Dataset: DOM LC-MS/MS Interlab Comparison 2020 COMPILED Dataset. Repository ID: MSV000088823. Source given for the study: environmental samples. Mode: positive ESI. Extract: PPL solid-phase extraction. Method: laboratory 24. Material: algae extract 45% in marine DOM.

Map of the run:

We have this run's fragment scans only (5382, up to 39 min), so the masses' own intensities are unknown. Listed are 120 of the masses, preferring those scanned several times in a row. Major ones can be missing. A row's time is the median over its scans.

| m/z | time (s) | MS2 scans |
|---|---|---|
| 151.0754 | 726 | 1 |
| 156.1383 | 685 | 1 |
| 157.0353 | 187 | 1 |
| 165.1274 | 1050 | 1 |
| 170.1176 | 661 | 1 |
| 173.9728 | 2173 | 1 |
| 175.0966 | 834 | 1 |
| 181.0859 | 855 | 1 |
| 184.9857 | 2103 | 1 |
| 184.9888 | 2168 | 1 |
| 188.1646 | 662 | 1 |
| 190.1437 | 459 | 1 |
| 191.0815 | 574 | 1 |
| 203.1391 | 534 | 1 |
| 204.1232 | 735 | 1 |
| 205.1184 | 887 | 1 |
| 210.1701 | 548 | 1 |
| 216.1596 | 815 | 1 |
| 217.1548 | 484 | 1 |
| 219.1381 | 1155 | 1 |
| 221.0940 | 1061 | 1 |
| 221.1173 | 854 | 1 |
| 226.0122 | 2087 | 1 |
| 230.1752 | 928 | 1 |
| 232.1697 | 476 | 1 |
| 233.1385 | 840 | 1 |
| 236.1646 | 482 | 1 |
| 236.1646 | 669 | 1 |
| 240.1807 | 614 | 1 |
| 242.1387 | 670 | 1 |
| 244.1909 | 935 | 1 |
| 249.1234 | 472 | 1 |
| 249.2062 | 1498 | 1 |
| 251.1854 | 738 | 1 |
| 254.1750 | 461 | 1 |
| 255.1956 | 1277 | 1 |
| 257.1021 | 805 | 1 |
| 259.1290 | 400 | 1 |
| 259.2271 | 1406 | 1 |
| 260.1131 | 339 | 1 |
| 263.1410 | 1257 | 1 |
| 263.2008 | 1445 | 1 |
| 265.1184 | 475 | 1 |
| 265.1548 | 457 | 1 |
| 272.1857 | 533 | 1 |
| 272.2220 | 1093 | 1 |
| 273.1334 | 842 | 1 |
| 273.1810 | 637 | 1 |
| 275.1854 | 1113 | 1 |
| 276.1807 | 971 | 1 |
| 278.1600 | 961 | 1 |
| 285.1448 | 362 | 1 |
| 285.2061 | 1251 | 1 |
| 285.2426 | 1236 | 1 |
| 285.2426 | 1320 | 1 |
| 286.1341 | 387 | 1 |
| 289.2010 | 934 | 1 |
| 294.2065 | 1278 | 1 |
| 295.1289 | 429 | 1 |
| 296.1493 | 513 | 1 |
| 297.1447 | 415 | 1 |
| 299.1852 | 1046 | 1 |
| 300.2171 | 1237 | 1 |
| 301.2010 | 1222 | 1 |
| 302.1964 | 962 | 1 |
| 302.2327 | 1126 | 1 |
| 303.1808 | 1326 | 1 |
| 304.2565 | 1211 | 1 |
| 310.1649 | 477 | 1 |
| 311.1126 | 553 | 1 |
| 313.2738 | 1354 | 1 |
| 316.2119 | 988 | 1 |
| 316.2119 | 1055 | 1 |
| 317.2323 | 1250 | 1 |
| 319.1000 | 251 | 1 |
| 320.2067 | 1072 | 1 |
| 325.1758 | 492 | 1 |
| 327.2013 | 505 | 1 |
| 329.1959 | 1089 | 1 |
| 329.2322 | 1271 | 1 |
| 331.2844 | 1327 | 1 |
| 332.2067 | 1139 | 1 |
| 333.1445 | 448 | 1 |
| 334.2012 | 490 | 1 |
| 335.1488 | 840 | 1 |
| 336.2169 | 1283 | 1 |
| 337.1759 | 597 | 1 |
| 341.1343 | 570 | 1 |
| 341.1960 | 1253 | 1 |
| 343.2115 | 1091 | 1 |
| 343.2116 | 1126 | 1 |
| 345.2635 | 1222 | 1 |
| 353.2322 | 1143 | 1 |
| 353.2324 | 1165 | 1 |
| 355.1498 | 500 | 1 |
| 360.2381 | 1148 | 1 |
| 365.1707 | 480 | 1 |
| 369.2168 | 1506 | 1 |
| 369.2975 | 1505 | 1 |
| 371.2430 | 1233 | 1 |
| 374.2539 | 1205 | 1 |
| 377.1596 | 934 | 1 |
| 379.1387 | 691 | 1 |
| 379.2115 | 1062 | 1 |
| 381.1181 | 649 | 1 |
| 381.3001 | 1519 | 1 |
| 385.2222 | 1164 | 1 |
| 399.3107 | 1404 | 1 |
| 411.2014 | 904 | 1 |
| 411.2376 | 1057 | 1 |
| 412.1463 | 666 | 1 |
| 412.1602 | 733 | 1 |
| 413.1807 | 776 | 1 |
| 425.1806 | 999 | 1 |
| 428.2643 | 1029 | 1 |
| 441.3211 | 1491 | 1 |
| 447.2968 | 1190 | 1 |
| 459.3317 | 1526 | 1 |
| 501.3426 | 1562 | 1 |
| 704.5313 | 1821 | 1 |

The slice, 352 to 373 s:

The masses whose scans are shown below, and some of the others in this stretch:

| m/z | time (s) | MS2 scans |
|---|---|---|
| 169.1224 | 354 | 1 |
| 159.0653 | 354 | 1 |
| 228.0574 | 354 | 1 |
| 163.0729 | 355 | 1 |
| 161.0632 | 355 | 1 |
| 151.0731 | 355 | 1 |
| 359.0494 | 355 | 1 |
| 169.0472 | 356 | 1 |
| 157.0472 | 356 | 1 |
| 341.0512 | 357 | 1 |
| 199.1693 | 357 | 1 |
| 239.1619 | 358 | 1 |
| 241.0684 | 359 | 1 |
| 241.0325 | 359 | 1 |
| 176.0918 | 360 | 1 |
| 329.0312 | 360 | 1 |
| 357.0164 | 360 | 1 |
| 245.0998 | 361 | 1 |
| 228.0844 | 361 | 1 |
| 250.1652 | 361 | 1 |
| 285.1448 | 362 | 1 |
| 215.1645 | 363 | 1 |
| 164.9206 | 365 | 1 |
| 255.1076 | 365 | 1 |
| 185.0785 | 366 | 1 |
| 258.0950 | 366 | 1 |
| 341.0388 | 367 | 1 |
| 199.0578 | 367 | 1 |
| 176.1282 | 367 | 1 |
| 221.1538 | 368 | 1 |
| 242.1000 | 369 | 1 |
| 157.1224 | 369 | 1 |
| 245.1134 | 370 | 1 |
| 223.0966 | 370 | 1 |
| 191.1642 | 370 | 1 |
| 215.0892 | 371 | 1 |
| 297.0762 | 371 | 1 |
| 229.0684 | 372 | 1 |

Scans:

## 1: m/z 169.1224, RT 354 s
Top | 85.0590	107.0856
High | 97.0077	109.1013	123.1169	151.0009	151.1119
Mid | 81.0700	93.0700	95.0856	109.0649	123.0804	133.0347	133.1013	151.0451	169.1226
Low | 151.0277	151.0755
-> C10H17O2+; most likely C10H16O2 as [M+H]+. No structure assigned.

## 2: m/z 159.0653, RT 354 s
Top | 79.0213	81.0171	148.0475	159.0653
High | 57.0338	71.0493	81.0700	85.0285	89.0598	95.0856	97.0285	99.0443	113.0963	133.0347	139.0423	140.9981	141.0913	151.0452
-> C7H11O4+; most likely C7H10O4 as [M+H]+. No structure assigned.

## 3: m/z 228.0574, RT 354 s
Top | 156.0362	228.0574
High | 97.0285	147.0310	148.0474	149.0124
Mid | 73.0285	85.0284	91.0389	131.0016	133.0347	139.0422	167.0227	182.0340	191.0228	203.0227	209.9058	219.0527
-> Fragments with one fitting formula: 91.0389 C3H7O3+, 73.0285 C3H5O2+.

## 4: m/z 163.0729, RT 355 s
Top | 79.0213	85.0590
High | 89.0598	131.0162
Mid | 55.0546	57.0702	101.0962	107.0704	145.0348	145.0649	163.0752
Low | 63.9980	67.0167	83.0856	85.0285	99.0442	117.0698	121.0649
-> C10H11O2+; most likely C10H10O2 as [M+H]+. No structure assigned. Much of the strong signal is not assigned to this ion.

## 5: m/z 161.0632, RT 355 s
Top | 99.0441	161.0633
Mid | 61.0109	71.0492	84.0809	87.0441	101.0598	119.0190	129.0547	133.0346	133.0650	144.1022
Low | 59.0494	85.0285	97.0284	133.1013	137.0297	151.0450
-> Fragments with one fitting formula: 101.0598 C5H9O2+, 99.0441 C5H7O2+, 87.0441 C4H7O2+, 84.0809 C5H10N+, 71.0492 C4H7O+.

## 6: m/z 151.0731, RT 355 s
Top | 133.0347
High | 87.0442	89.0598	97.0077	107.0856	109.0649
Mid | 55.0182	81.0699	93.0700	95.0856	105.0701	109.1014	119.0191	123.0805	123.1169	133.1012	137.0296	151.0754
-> Ion formula C9H11O2+; adduct and structure open.

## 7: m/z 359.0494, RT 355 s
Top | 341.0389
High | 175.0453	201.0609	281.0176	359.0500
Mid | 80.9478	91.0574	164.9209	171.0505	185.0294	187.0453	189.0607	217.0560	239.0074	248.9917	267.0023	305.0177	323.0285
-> Precursor loses H2O to 341.0389, 3 H2O to 305.0177.

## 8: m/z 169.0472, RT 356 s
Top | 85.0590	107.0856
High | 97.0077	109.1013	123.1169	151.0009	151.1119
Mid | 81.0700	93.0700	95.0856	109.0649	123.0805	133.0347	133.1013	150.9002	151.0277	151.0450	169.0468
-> Best ion formula, uncertain: C6H10NaO4+. Much of the strong signal is not assigned to this ion.

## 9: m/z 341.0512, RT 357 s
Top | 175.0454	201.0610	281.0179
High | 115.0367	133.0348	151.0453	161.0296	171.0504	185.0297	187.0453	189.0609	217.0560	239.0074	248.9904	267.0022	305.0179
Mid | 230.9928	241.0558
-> Best ion formula, uncertain: C9H18NaO10S+.

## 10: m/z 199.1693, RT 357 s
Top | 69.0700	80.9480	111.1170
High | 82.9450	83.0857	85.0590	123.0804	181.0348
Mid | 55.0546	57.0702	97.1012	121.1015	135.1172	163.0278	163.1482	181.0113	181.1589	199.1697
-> Ion formula C12H23O2+; adduct and structure open. Confidence 1.00.

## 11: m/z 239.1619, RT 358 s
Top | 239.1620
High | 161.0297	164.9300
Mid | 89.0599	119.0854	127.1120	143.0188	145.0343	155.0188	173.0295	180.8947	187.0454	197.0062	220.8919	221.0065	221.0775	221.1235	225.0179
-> Best ion formula, uncertain: C12H24NaO3+. This ion alone may not settle the call.

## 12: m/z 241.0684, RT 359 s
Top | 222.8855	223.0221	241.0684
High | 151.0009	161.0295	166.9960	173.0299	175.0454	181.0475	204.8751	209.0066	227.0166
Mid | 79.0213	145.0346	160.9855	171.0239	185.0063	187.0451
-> Ion formula C9H14NaO6+; adduct and structure open.

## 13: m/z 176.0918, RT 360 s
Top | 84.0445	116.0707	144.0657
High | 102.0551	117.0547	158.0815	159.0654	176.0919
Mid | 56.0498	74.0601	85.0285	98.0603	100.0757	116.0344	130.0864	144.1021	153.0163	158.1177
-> [M+H]+ of C7H13NO4; best candidate, uncertain: dimethyl 2-aminopentanedioate, COC(=O)CCC(N)C(=O)OC. Confidence 0.50. Class: Carboxylic acids and derivatives.
Candidates for C7H13NO4 [M+H]+, with the chance of each:
  dimethyl 2-aminopentanedioate, COC(=O)CCC(N)C(=O)OC 0.50
  not listed 0.50

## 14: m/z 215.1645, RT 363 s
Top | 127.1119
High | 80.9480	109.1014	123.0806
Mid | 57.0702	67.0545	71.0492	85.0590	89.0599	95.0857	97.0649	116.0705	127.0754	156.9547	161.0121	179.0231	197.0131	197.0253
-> C12H23O3+; most likely C12H22O3 as [M+H]+. No structure assigned. Confidence 0.90.

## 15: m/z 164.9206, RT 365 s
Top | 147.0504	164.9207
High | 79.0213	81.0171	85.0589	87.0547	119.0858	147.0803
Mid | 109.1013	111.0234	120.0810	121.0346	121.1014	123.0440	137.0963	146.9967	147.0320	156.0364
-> Not annotated.

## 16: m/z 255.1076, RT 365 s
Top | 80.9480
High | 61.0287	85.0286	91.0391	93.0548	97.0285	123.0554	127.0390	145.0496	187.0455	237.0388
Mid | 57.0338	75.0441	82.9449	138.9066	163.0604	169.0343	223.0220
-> C9H19O8+; most likely C9H18O8 as [M+H]+. No structure assigned. Confidence 0.97.
Candidates for C9H18O8 [M+H]+, with the chance of each:
  OCC(O)COC1OC(CO)C(O)C(O)C1O 0.33
  2-(alpha-galactosyl)glycerol, OCC(CO)OC1OC(CO)C(O)C(O)C1O 0.32
  OCC(CO)OC1(O)COC(CO)C(O)C1O 0.03
  not listed 0.32

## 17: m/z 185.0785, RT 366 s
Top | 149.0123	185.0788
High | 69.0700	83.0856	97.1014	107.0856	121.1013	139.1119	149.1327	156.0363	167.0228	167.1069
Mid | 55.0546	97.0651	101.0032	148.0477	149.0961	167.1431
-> Best ion formula, uncertain: C7H14NaO4+.

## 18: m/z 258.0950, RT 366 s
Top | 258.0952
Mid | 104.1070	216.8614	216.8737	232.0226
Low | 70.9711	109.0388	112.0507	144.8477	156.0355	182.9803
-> Ion formula C9H17NNaO6+; adduct and structure open. This ion alone may not settle the call.

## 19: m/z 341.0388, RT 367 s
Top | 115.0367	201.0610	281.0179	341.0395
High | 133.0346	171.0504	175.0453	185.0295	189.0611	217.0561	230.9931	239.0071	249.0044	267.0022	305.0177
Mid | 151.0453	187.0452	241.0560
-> Precursor loses 2 H2O to 305.0177, C2H4O2 to 281.0179.

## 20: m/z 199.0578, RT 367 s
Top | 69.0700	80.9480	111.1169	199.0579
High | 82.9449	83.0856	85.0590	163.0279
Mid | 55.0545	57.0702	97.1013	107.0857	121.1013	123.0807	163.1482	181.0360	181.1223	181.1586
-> Best ion formula, uncertain: C7H12NaO5+. Much of the strong signal is not assigned to this ion.

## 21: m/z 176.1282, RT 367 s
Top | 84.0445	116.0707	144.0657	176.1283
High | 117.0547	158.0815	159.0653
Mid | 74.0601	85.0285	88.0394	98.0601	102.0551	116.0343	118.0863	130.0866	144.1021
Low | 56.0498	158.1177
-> C8H18NO3+; most likely C8H17NO3 as [M+H]+. No structure assigned. Confidence 0.88.

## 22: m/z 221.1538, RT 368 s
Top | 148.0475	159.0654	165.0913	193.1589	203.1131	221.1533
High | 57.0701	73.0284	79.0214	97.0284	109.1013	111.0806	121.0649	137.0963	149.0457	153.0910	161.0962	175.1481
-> C14H21O2+; most likely C14H20O2 as [M+H]+. No structure assigned. Confidence 0.89.

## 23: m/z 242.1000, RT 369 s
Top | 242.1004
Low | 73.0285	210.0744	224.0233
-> C9H17NNaO5+; most likely C9H17NO5 as [M+Na]+. No structure assigned. Confidence 0.92. Class: Organooxygen compounds. This ion alone may not settle the call.

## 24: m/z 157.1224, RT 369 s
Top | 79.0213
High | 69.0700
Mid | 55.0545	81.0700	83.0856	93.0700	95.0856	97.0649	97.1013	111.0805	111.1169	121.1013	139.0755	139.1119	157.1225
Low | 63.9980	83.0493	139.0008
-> C9H17O2+; most likely C9H16O2 as [M+H]+. No structure assigned. Much of the strong signal is not assigned to this ion.

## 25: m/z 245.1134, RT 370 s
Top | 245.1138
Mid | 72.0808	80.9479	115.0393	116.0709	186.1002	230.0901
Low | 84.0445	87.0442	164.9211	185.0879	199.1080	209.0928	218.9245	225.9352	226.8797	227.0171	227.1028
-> Ion formula C10H17N2O5+; adduct and structure open. Confidence 0.99. Class: Carboxylic acids and derivatives.

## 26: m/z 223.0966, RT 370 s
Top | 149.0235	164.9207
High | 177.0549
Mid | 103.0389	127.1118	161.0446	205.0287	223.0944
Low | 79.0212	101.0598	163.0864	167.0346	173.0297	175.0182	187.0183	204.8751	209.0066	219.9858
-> [M+H]+ of C12H14O4, probably Diethyl phthalate, CCOC(=O)c1ccccc1C(=O)OCC. Confidence 0.77.
Candidates for C12H14O4 [M+H]+, with the chance of each:
  Diethyl phthalate, CCOC(=O)c1ccccc1C(=O)OCC 0.77
  not listed 0.23

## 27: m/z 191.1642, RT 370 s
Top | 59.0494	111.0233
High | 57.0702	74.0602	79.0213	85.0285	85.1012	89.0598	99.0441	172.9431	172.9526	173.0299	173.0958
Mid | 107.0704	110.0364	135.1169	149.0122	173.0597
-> C10H23O3+; most likely C10H22O3 as [M+H]+. No structure assigned.

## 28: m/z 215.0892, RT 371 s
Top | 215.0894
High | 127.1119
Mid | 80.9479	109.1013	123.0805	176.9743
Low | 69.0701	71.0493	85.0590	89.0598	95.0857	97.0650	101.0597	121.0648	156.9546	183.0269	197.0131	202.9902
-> C8H16NaO5+; most likely C8H16O5 as [M+Na]+. No structure assigned. A better scan would help confirm this. Confidence 0.79.

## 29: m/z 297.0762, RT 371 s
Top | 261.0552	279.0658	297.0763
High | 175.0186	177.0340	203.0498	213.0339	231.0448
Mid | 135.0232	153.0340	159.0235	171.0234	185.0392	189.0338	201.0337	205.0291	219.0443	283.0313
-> Precursor ion composition C17H13O5+; no structure assigned.

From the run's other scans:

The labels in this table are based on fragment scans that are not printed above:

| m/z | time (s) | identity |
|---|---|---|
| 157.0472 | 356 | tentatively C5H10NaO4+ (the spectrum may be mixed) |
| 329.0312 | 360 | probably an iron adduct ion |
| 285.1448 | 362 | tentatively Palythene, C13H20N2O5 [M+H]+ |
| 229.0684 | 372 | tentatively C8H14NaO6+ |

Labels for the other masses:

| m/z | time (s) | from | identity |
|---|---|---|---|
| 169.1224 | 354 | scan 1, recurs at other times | probably C10H16O2 [M+H]+ (perhaps background, or a peak's tail) |
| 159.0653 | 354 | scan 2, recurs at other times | probably C7H10O4 [M+H]+ (perhaps background, or a peak's tail) |
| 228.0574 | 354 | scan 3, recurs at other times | unassigned (perhaps background, or a peak's tail) |
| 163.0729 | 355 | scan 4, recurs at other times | probably C10H10O2 [M+H]+ (the spectrum may be mixed) (perhaps background, or a peak's tail) |
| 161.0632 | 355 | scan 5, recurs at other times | unassigned (perhaps background, or a peak's tail) |
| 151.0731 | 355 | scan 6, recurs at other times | probably C9H11O2+ (perhaps background, or a peak's tail) |
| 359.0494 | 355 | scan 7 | unassigned |
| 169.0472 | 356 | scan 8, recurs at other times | tentatively C6H10NaO4+ (the spectrum may be mixed) (perhaps background, or a peak's tail) |
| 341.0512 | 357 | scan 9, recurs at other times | tentatively C9H18NaO10S+ (perhaps background, or a peak's tail) |
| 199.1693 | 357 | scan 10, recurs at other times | C12H23O2+ (perhaps background, or a peak's tail) |
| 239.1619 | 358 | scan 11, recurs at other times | tentatively C12H24NaO3+ (perhaps background, or a peak's tail) |
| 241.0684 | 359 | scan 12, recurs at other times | probably C9H14NaO6+ (perhaps background, or a peak's tail) |
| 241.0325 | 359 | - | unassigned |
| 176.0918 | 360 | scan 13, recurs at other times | tentatively dimethyl 2-aminopentanedioate, C7H13NO4 [M+H]+ (perhaps background, or a peak's tail) |
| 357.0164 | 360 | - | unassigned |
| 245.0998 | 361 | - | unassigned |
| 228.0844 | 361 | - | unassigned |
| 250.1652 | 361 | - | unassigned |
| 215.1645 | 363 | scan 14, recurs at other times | probably C12H22O3 [M+H]+ (perhaps background, or a peak's tail) |
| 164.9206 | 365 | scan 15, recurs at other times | unassigned (perhaps background, or a peak's tail) |
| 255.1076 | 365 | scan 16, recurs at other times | probably C9H18O8 [M+H]+ (perhaps background, or a peak's tail) |
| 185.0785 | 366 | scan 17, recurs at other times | tentatively C7H14NaO4+ (perhaps background, or a peak's tail) |
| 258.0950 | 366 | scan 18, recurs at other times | probably C9H17NNaO6+ (perhaps background, or a peak's tail) |
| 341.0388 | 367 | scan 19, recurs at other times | unassigned (perhaps background, or a peak's tail) |
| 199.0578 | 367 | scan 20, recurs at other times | tentatively C7H12NaO5+ (the spectrum may be mixed) (perhaps background, or a peak's tail) |
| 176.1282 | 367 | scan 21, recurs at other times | probably C8H17NO3 [M+H]+ (perhaps background, or a peak's tail) |
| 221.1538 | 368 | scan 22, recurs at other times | probably C14H20O2 [M+H]+ (perhaps background, or a peak's tail) |
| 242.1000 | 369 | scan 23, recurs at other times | probably C9H17NO5 [M+Na]+ (perhaps background, or a peak's tail) |
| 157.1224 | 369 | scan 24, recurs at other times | probably C9H16O2 [M+H]+ (the spectrum may be mixed) (perhaps background, or a peak's tail) |
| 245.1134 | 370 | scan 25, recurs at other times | C10H17N2O5+ (perhaps background, or a peak's tail) |
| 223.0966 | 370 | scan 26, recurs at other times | likely Diethyl phthalate, C12H14O4 [M+H]+, usually a lab contaminant (perhaps background, or a peak's tail) |
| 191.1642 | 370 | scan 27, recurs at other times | probably C10H22O3 [M+H]+ (perhaps background, or a peak's tail) |
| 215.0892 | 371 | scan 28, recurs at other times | probably C8H16O5 [M+Na]+ (perhaps background, or a peak's tail) |
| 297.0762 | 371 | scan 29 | C17H13O5+ |